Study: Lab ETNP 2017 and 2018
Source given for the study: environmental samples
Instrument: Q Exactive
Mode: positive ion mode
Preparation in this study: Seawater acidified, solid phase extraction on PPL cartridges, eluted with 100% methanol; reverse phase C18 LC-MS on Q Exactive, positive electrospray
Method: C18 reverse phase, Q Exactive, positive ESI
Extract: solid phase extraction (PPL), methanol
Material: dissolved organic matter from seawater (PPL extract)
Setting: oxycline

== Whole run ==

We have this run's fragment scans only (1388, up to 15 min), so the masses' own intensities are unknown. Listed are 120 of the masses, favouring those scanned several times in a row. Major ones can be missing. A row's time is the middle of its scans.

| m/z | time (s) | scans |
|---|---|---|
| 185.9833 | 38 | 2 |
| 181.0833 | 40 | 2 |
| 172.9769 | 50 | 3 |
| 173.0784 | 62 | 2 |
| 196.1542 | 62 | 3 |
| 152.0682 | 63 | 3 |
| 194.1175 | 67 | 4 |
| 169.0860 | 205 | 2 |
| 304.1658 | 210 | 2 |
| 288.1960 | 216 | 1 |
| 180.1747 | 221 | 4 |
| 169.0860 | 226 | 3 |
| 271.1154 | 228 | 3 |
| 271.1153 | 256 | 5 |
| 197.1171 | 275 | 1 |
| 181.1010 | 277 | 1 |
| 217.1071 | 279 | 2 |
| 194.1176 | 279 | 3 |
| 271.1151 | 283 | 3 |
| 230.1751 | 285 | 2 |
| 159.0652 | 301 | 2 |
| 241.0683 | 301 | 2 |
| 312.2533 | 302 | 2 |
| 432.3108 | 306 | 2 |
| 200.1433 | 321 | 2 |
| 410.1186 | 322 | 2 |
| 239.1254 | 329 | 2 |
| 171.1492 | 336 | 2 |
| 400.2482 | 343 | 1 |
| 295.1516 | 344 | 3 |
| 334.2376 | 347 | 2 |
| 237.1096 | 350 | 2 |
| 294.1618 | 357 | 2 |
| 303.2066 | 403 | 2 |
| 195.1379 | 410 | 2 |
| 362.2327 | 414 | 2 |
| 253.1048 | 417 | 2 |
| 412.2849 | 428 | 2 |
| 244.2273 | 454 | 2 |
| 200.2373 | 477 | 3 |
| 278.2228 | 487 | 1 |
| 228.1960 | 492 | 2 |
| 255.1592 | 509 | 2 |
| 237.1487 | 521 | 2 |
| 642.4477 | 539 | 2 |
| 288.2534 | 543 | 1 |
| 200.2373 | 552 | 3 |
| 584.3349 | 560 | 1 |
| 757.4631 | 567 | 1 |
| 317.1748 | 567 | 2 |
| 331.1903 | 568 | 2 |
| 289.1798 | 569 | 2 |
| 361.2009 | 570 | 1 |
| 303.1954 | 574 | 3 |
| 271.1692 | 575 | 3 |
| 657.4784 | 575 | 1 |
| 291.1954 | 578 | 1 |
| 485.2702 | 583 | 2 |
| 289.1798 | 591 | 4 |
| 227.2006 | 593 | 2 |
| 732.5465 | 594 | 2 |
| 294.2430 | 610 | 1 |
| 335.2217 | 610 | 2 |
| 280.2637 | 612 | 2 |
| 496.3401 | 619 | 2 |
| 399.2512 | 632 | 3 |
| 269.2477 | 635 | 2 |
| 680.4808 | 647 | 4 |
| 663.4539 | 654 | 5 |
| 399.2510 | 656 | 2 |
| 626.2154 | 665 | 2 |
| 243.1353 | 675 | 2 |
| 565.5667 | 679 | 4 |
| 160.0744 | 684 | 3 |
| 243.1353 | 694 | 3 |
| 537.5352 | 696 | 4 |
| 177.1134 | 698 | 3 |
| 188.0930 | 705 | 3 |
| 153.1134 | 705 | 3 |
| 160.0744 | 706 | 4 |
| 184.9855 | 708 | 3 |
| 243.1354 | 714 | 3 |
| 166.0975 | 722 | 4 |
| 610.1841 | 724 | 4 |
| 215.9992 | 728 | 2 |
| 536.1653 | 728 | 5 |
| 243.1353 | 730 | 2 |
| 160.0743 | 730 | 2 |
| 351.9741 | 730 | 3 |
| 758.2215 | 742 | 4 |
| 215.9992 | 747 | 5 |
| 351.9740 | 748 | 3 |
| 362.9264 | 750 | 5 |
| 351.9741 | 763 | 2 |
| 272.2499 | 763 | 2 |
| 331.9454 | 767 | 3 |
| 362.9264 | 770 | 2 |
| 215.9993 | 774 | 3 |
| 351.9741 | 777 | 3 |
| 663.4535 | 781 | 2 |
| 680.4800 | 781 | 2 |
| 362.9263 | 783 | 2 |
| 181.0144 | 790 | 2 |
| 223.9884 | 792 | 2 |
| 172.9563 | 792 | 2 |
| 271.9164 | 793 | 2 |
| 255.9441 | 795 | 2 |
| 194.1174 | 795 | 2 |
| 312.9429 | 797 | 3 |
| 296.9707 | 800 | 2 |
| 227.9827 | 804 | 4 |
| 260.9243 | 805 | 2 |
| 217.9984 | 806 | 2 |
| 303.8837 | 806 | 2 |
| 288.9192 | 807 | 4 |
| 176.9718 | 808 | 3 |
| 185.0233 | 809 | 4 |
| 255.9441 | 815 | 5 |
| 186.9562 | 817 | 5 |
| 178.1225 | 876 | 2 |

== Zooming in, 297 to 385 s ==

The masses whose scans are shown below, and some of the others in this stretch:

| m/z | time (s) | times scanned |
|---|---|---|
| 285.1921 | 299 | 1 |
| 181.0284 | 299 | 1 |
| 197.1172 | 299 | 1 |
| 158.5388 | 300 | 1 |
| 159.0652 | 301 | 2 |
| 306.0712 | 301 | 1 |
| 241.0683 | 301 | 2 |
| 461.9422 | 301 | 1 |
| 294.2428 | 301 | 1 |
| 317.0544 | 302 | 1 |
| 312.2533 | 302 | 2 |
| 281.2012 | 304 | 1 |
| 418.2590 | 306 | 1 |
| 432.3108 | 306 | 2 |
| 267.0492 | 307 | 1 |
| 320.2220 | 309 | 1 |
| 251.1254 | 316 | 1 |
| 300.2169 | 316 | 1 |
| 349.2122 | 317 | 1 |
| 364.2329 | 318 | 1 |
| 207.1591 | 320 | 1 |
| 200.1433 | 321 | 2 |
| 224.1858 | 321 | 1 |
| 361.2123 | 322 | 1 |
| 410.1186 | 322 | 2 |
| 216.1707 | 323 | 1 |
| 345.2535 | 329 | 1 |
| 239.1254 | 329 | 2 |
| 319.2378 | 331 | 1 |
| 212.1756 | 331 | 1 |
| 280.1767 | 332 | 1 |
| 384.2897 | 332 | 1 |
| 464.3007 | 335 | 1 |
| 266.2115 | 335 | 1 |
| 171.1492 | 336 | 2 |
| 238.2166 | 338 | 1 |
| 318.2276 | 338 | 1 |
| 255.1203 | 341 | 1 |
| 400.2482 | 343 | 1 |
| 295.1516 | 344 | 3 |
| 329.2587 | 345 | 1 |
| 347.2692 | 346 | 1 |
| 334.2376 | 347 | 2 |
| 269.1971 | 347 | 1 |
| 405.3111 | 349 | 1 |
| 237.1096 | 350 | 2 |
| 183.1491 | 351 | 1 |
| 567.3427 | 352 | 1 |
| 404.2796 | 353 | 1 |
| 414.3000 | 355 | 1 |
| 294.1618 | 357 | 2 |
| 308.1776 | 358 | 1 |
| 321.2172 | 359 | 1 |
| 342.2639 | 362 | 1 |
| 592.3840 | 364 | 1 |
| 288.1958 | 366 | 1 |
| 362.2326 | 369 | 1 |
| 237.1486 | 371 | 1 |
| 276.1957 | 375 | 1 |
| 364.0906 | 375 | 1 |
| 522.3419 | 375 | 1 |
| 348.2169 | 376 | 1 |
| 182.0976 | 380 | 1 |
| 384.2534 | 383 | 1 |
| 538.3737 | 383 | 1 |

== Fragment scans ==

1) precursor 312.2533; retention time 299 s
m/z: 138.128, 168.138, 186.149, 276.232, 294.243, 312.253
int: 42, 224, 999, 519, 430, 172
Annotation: C18H34NO3+; most likely C18H33NO3 as [M+H]+. No structure assigned. Estimated probability 0.87.
Annotated peaks: 312.253 precursor | 294.243 C18H32NO2+ (H2O lost) | 276.232 C18H30NO+ (2 H2O lost) | 186.149 C10H20NO2+ | 168.138 C10H18NO+ | 138.128 C9H16N+

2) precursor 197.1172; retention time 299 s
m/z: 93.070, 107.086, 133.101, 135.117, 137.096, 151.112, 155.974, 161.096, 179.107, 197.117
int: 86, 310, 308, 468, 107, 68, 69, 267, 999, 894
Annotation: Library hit: Loliolide; C11H16O3; [M+H]+; CC1(C)CC(O)CC2(C)OC(=O)C=C12.
Annotated peaks: 197.117 precursor | 179.107 C11H15O2+ (H2O lost) | 161.096 C11H13O+ (2 H2O lost) | 151.112 C10H15O+ (CH2O2 lost) | 137.096 C9H13O+ (C2H4O2 lost) | 135.117 C10H15+ (CH2O3 lost) | 133.101 C10H13+ (CH2O2 + H2O lost) | 107.086 C8H11+ (C3H6O3 lost) | 93.070 C7H9+

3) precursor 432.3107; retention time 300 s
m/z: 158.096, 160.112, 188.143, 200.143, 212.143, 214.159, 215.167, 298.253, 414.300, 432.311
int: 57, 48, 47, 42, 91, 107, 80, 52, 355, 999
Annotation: The ion is C26H42NO4+. Estimated probability 0.99.
Annotated peaks: 432.311 precursor | 414.300 C26H40NO3+ (H2O lost) | 298.253 C21H32N+ | 215.167 C15H21N+• | 214.159 C15H20N+ | 212.143 C15H18N+ | 200.143 C14H18N+ | 188.143 C13H18N+ | 160.112 C11H14N+ | 158.096 C11H12N+

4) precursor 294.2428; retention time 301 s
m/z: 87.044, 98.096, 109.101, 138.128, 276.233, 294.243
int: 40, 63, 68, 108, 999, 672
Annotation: Comes out with scan 1, and together they fit one molecule, C18H33NO3, as [M+H]+ there and [M+H-H2O]+ here. So this ion is probably C18H32NO2+.
Annotated peaks: 294.243 precursor | 276.233 C18H30NO+ (H2O lost) | 138.128 C9H16N+ | 109.101 C8H13+ | 98.096 C6H12N+ | 87.044 C4H7O2+

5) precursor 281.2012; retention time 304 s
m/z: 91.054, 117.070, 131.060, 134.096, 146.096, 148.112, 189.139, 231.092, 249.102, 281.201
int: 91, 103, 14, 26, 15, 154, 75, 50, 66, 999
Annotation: C19H25N2+; most likely C19H24N2 as [M+H]+. No structure assigned. Estimated probability 0.99.
Annotated peaks: 281.201 precursor | 189.139 C12H17N2+ (C7H8 lost) | 148.112 C10H14N+ | 146.096 C10H12N+ | 134.096 C9H12N+ | 131.060 C8H7N2+ | 117.070 C9H9+ | 91.054 C7H7+
Possible structures for C19H24N2 [M+H]+ (probability): 2,5-dibenzyl-1-methylpiperazine, CN1CC(Cc2ccccc2)NCC1Cc1ccccc1 (in silico), p=11% | 3,5-dibenzyl-1-methylpiperazine, CN1CC(Cc2ccccc2)NC(Cc2ccccc2)C1, p=8% | not listed, p=81%

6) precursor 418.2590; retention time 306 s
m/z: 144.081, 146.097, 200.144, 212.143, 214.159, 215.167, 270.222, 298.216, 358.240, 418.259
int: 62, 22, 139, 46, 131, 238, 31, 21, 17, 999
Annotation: C24H36NO5+; most likely C24H35NO5 as [M+H]+. No structure assigned. Estimated probability 0.77.
Annotated peaks: 418.259 precursor | 298.216 C20H28NO+ | 270.222 C19H28N+ | 215.167 C15H21N+• | 214.159 C15H20N+ | 212.143 C15H18N+ | 200.144 C14H18N+ | 146.097 C10H12N+ | 144.081 C10H10N+

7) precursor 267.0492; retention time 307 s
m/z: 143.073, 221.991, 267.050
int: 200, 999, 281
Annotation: C12H16BrN2+; most likely C12H15BrN2 as [M+H]+. No structure assigned. Estimated probability 0.98.
Annotated peaks: 267.050 precursor | 221.991 C10H9BrN+ (C2H7N lost) | 143.073 C10H9N+•
Possible structures for C12H15BrN2 [M+H]+ (probability): 5-Bromo-DMT, CN(C)CCc1c[nH]c2ccc(Br)cc12, p=48% | 2-(6-bromo-1H-indol-3-yl)-N,N-dimethylethanamine, CN(C)CCc1c[nH]c2cc(Br)ccc12, p=6% | not listed, p=46%

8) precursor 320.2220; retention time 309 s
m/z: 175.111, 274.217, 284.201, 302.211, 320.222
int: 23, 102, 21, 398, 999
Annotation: C19H30NO3+; most likely C19H29NO3 as [M+H]+. No structure assigned. Estimated probability 0.85.
Annotated peaks: 320.222 precursor | 302.211 C19H28NO2+ (H2O lost) | 284.201 C19H26NO+ (2 H2O lost) | 274.217 C18H28NO+ (CH2O2 lost) | 175.111 C12H15O+

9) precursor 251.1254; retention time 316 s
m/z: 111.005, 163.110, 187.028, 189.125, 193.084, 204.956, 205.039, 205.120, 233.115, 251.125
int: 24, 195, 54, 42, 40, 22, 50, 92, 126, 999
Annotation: C12H20NaO4+; most likely C12H20O4 as [M+Na]+. No structure assigned. Estimated probability 0.97.
Annotated peaks: 251.125 precursor | 233.115 C12H18NaO3+ (H2O lost) | 205.120 C11H18NaO2+ (CH2O2 lost) | 193.084 C9H14NaO3+ (C3H6O lost) | 189.125 C11H18NaO+ (CH2O3 lost) | 163.110 C9H16NaO+ (C3H4O3 lost) | 111.005 C3H4NaO3+

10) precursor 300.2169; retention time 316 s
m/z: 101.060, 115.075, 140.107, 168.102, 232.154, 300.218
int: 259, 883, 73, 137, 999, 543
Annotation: The ion is C16H30NO4+. Estimated probability 0.91.
Annotated peaks: 300.218 precursor | 232.154 C11H22NO4+ (C5H8 lost) | 168.102 C9H14NO2+ | 140.107 C8H14NO+ | 115.075 C6H11O2+ | 101.060 C5H9O2+

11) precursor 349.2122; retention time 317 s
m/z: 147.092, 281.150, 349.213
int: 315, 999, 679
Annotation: The ion is C19H29N2O4+. Estimated probability 0.99.
Annotated peaks: 349.213 precursor | 281.150 C14H21N2O4+ (C5H8 lost) | 147.092 C9H11N2+

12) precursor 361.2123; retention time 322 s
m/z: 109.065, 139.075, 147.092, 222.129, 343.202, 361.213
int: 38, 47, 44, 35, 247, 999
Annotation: C20H29N2O4+; most likely C20H28N2O4 as [M+H]+. No structure assigned. Estimated probability 0.76.
Annotated peaks: 361.213 precursor | 343.202 C20H27N2O3+ (H2O lost) | 147.092 C9H11N2+ | 139.075 C8H11O2+ | 109.065 C7H9O+

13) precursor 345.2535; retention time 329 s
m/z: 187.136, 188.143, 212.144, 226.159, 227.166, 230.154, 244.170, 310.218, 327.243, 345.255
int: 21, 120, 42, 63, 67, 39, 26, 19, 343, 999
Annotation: C21H33N2O2+; most likely C21H32N2O2 as [M+H]+. No structure assigned. Estimated probability 0.70.
Annotated peaks: 345.255 precursor | 327.243 C21H31N2O+ (H2O lost) | 310.218 C21H28NO+ (H2O + NH3 lost) | 244.170 C16H22NO+ | 230.154 C15H20NO+ | 227.166 C16H21N+• | 226.159 C16H20N+ | 212.144 C15H18N+ | 188.143 C13H18N+

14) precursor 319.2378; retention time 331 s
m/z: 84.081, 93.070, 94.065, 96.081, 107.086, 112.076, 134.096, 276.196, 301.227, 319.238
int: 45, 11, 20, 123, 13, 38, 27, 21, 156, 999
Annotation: The ion is C19H31N2O2+. Estimated probability 0.99.
Annotated peaks: 319.238 precursor | 301.227 C19H29N2O+ (H2O lost) | 276.196 C17H26NO2+ (C2H5N lost) | 134.096 C9H12N+ | 112.076 C6H10NO+ | 107.086 C8H11+ | 96.081 C6H10N+ | 94.065 C6H8N+ | 93.070 C7H9+ | 84.081 C5H10N+

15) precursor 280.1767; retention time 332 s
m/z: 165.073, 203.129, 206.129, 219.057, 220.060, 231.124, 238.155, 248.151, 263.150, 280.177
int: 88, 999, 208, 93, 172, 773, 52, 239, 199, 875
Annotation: C13H22N5O2+; most likely C13H21N5O2 as [M+H]+. No structure assigned. Estimated probability 0.92.
Annotated peaks: 280.177 precursor | 263.150 C13H19N4O2+ (NH3 lost) | 248.151 C12H18N5O+ (CH4O lost) | 238.155 C12H20N3O2+ (CH2N2 lost) | 231.124 C12H15N4O+ | 206.129 C11H16N3O+ (C2H6N2O lost) | 203.129 C11H15N4+ (C2H7NO2 lost)

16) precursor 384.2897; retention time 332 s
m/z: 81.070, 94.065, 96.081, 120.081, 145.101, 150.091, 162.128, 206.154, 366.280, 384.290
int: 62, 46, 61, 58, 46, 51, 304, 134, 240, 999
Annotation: The ion is C25H38NO2+. Estimated probability 1.00.
Annotated peaks: 384.290 precursor | 366.280 C25H36NO+ (H2O lost) | 206.154 C13H20NO+ | 162.128 C11H16N+ | 150.091 C9H12NO+ | 145.101 C11H13+ | 120.081 C8H10N+ | 96.081 C6H10N+ | 94.065 C6H8N+ | 81.070 C6H9+

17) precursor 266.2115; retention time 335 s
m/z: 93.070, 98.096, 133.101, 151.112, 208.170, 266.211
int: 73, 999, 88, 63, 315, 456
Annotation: The ion is C16H28NO2+. Estimated probability 0.99.
Annotated peaks: 266.211 precursor | 208.170 C13H22NO+ (C3H6O lost) | 151.112 C10H15O+ | 133.101 C10H13+ | 98.096 C6H12N+ | 93.070 C7H9+

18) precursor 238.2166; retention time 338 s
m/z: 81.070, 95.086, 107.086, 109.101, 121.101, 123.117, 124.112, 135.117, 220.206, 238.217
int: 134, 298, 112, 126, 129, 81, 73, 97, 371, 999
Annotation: The ion is C15H28NO+. Estimated probability 0.99.
Annotated peaks: 238.217 precursor | 220.206 C15H26N+ (H2O lost) | 135.117 C10H15+ | 124.112 C8H14N+ | 123.117 C9H15+ | 121.101 C9H13+ | 109.101 C8H13+ | 107.086 C8H11+ | 95.086 C7H11+ | 81.070 C6H9+

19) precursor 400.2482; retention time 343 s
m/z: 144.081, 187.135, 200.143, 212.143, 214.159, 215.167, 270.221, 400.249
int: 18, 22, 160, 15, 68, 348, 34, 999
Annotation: Tentative composition C24H34NO4+. Estimated probability 0.77.
Annotated peaks: 400.249 precursor | 270.221 C19H28N+ | 215.167 C15H21N+• | 214.159 C15H20N+ | 212.143 C15H18N+ | 200.143 C14H18N+ | 144.081 C10H10N+

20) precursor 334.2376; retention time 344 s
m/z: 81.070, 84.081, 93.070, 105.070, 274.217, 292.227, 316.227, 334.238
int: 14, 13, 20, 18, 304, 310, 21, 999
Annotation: The ion is C20H32NO3+. Estimated probability 1.00.
Annotated peaks: 334.238 precursor | 316.227 C20H30NO2+ (H2O lost) | 292.227 C18H30NO2+ (C2H2O lost) | 274.217 C18H28NO+ (C2H4O2 lost) | 105.070 C8H9+ | 93.070 C7H9+ | 84.081 C5H10N+ | 81.070 C6H9+

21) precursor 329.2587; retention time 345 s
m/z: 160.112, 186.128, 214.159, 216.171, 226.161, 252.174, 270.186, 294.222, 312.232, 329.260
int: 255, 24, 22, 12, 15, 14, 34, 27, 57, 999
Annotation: Tentative composition C21H33N2O+. Estimated probability 0.86.
Annotated peaks: 329.260 precursor | 312.232 C21H30NO+ (NH3 lost) | 294.222 C21H28N+ (H2O + NH3 lost) | 270.186 C18H24NO+ (C3H9N lost) | 252.174 C18H22N+ | 214.159 C15H20N+ | 186.128 C13H16N+ | 160.112 C11H14N+

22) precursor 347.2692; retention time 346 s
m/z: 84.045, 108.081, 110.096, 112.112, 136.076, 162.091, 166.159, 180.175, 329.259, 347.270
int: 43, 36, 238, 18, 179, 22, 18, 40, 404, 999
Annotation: The ion is C21H35N2O2+. Estimated probability 0.99.
Annotated peaks: 347.270 precursor | 329.259 C21H33N2O+ (H2O lost) | 180.175 C12H22N+ | 166.159 C11H20N+ | 162.091 C10H12NO+ | 136.076 C8H10NO+ | 112.112 C7H14N+ | 110.096 C7H12N+ | 108.081 C7H10N+ | 84.045 C4H6NO+

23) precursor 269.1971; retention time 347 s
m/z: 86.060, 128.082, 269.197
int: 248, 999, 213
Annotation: Tentative composition C13H25N4O2+. Estimated probability 0.56.
Annotated peaks: 269.197 precursor | 128.082 C5H10N3O+ | 86.060 C4H8NO+

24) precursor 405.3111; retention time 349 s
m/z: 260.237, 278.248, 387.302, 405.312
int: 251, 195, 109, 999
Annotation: The ion is C24H41N2O3+. Estimated probability 0.99.
Annotated peaks: 405.312 precursor | 387.302 C24H39N2O2+ (H2O lost) | 278.248 C18H32NO+ | 260.237 C18H30N+

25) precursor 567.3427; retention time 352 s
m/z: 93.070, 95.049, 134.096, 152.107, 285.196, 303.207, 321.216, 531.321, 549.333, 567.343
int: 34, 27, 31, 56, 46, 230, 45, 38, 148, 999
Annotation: Tentative composition C33H47N2O6+. Estimated probability 0.58.
Annotated peaks: 567.343 precursor | 549.333 C33H45N2O5+ (H2O lost) | 531.321 C33H43N2O4+ (2 H2O lost) | 321.216 C18H29N2O3+ | 303.207 C18H27N2O2+ | 285.196 C18H25N2O+ | 152.107 C9H14NO+ | 134.096 C9H12N+ | 95.049 C6H7O+ | 93.070 C7H9+

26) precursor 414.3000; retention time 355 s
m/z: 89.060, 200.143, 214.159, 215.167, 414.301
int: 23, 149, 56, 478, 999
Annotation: Tentative composition C26H40NO3+. Estimated probability 0.68.
Annotated peaks: 414.301 precursor | 215.167 C15H21N+• | 214.159 C15H20N+ | 200.143 C14H18N+

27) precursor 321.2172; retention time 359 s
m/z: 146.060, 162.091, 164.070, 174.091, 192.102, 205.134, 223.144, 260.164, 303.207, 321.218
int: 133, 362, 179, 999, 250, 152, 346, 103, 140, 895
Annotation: C18H29N2O3+; most likely C18H28N2O3 as [M+H]+. No structure assigned. Estimated probability 0.98.
Annotated peaks: 321.218 precursor | 303.207 C18H27N2O2+ (H2O lost) | 260.164 C16H22NO2+ (C2H7NO lost) | 223.144 C12H19N2O2+ (C6H10O lost) | 205.134 C12H17N2O+ | 192.102 C11H14NO2+ | 174.091 C11H12NO+ | 164.070 C9H10NO2+ | 162.091 C10H12NO+ | 146.060 C9H8NO+

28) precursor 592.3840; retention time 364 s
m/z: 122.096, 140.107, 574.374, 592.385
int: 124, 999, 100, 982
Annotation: The ion is C33H54NO8+. Estimated probability 0.91.
Annotated peaks: 592.385 precursor | 574.374 C33H52NO7+ (H2O lost) | 140.107 C8H14NO+ | 122.096 C8H12N+

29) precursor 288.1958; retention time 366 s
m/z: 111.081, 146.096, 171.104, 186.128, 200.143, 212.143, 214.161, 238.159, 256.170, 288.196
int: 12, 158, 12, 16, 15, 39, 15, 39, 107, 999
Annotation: The ion is C18H26NO2+. Estimated probability 0.99.
Annotated peaks: 288.196 precursor | 256.170 C17H22NO+ (CH4O lost) | 238.159 C17H20N+ | 212.143 C15H18N+ (C3H8O2 lost) | 200.143 C14H18N+ (C4H8O2 lost) | 186.128 C13H16N+ | 146.096 C10H12N+ | 111.081 C7H11O+

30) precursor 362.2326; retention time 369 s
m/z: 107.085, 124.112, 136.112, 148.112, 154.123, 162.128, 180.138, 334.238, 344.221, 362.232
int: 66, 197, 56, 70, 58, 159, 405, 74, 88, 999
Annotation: The ion is C21H32NO4+. Estimated probability 0.99.
Annotated peaks: 362.232 precursor | 344.221 C21H30NO3+ (H2O lost) | 334.238 C20H32NO3+ (CO lost) | 180.138 C11H18NO+ | 162.128 C11H16N+ | 154.123 C9H16NO+ | 148.112 C10H14N+ | 136.112 C9H14N+ | 124.112 C8H14N+ | 107.085 C8H11+

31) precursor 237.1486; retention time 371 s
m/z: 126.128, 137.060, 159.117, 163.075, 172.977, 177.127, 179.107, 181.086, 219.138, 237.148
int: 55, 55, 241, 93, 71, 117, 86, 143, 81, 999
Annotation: The ion is best explained as C14H21O3+.
Annotated peaks: 237.148 precursor | 219.138 C14H19O2+ (H2O lost) | 181.086 C10H13O3+ (C4H8 lost) | 179.107 C11H15O2+ (C3H6O lost) | 177.127 C12H17O+ (C2H4O2 lost) | 163.075 C10H11O2+ (C4H10O lost) | 159.117 C12H15+ (C2H6O3 lost) | 137.060 C8H9O2+

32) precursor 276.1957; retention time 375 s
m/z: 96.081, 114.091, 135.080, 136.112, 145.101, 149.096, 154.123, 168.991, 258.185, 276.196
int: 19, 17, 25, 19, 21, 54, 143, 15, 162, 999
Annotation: C17H26NO2+; most likely C17H25NO2 as [M+H]+. No structure assigned. Estimated probability 0.93.
Annotated peaks: 276.196 precursor | 258.185 C17H24NO+ (H2O lost) | 154.123 C9H16NO+ | 149.096 C10H13O+ | 145.101 C11H13+ | 136.112 C9H14N+ | 135.080 C9H11O+ | 114.091 C6H12NO+ | 96.081 C6H10N+
Possible structures for C17H25NO2 [M+H]+ (probability): Magellanine, CC1=CC(=O)C23CC4CN(C)CCC4C2C(O)CC3C1, p=12% | CC1=CC(=O)C23CCCN(C)CC=CC2C(O)CC3C1, p=4% | not listed, p=84%

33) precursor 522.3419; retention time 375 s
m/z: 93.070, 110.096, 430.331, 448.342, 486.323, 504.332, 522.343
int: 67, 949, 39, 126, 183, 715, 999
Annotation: The ion is C29H48NO7+. Estimated probability 1.00.
Annotated peaks: 522.343 precursor | 504.332 C29H46NO6+ (H2O lost) | 486.323 C29H44NO5+ (2 H2O lost) | 448.342 C27H46NO4+ (C2H2O3 lost) | 430.331 C27H44NO3+ (C2H4O4 lost) | 110.096 C7H12N+ | 93.070 C7H9+

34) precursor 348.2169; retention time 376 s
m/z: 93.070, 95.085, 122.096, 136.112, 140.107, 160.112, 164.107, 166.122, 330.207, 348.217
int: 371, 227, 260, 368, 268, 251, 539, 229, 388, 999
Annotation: The ion is C20H30NO4+. Estimated probability 1.00.
Annotated peaks: 348.217 precursor | 330.207 C20H28NO3+ (H2O lost) | 166.122 C10H16NO+ | 164.107 C10H14NO+ | 160.112 C11H14N+ | 140.107 C8H14NO+ | 136.112 C9H14N+ | 122.096 C8H12N+ | 95.085 C7H11+ | 93.070 C7H9+

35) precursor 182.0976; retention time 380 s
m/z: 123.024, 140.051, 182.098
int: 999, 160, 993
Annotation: C10H13FNO+; most likely C10H12FNO as [M+H]+. No structure assigned. Estimated probability 0.97. Class: Benzene and substituted derivatives.
Annotated peaks: 182.098 precursor | 140.051 C7H7FNO+ (C3H6 lost) | 123.024 C7H4FO+ (C3H9N lost)

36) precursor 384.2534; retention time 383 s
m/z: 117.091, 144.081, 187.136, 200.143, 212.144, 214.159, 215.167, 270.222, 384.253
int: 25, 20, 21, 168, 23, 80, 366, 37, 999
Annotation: The ion is C24H34NO3+. Estimated probability 0.91.
Annotated peaks: 384.253 precursor | 270.222 C19H28N+ | 215.167 C15H21N+• | 214.159 C15H20N+ | 212.144 C15H18N+ | 200.143 C14H18N+ | 144.081 C10H10N+ | 117.091 C6H13O2+

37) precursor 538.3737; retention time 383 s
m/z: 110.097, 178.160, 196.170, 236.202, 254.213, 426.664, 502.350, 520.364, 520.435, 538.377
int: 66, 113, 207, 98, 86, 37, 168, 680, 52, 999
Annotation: Tentative composition C30H52NO7+. Estimated probability 0.82.
Annotated peaks: 538.377 precursor | 520.364 C30H50NO6+ (H2O lost) | 196.170 C12H22NO+ | 178.160 C12H20N+ | 110.097 C7H12N+

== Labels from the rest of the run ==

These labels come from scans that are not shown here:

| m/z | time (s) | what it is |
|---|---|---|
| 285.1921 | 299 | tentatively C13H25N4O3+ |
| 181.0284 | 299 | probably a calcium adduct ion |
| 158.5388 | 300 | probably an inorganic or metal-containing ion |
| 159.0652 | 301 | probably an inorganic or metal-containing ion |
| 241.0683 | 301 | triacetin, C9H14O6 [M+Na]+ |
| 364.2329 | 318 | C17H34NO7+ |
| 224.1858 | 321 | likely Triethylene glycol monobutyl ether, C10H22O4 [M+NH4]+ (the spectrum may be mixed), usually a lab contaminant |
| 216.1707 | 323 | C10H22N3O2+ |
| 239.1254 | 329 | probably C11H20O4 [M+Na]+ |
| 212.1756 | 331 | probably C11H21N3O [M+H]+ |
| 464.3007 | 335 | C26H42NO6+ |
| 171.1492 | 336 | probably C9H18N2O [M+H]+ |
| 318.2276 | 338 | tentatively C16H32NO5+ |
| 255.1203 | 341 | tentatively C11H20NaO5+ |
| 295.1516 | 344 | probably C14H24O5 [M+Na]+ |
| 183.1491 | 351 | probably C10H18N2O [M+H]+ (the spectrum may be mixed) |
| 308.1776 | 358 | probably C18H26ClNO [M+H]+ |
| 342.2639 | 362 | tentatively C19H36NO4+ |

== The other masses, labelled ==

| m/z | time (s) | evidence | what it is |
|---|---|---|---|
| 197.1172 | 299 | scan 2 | putatively Loliolide, C11H16O3 [M+H]+ |
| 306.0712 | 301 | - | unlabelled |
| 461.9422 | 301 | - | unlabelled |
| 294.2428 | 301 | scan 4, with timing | probably [M+H-H2O]+ of the molecule that gives 312.2533 (C18H33NO3) |
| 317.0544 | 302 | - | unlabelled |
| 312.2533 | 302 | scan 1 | probably C18H33NO3 [M+H]+ |
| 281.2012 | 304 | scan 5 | probably C19H24N2 [M+H]+ |
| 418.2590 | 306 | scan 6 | probably C24H35NO5 [M+H]+ |
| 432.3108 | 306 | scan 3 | C26H42NO4+ |
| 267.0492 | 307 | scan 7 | probably C12H15BrN2 [M+H]+ |
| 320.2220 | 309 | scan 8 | probably C19H29NO3 [M+H]+ |
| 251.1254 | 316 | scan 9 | probably C12H20O4 [M+Na]+ |
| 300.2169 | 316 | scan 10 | C16H30NO4+ |
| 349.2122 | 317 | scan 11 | C19H29N2O4+ |
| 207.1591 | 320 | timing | probably [M+H]+ of the molecule that gives 224.1858 (likely Triethylene glycol monobutyl ether), usually a lab contaminant |
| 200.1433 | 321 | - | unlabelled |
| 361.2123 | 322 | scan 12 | probably C20H28N2O4 [M+H]+ |
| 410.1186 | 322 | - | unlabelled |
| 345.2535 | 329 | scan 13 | probably C21H32N2O2 [M+H]+ |
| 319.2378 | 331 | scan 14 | C19H31N2O2+ |
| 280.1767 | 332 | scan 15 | probably C13H21N5O2 [M+H]+ |
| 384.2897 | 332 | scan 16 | C25H38NO2+ |
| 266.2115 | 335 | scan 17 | C16H28NO2+ |
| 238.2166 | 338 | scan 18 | C15H28NO+ |
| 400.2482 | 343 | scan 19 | tentatively C24H34NO4+ |
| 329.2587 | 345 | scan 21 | tentatively C21H33N2O+ |
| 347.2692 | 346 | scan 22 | C21H35N2O2+ |
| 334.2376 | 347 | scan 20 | C20H32NO3+ |
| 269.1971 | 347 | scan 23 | tentatively C13H25N4O2+ |
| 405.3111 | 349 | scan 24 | C24H41N2O3+ |
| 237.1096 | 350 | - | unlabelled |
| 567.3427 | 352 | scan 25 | tentatively C33H47N2O6+ |
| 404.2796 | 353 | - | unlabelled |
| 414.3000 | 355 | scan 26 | tentatively C26H40NO3+ |
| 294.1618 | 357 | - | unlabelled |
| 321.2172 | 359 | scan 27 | probably C18H28N2O3 [M+H]+ |
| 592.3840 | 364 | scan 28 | C33H54NO8+ |
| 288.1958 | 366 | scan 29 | C18H26NO2+ |
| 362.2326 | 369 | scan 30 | C21H32NO4+ |
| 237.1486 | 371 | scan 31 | C14H21O3+ |
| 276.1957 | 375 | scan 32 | probably C17H25NO2 [M+H]+ |
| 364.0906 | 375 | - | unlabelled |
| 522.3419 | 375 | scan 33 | C29H48NO7+ |
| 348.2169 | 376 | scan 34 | C20H30NO4+ |
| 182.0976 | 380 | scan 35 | probably C10H12FNO [M+H]+ |
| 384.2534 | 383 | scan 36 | C24H34NO3+ |
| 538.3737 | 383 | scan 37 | tentatively C30H52NO7+ |

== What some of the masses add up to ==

- At 302 s, 2 masses probably come from one molecule, C18H33NO3: 312.2533 [M+H]+ and 294.2428 [M+H-H2O]+.
- At 321 s, 2 masses probably come from one molecule, likely Triethylene glycol monobutyl ether (C10H22O4), usually a lab contaminant: 224.1858 [M+NH4]+ and 207.1591 [M+H]+.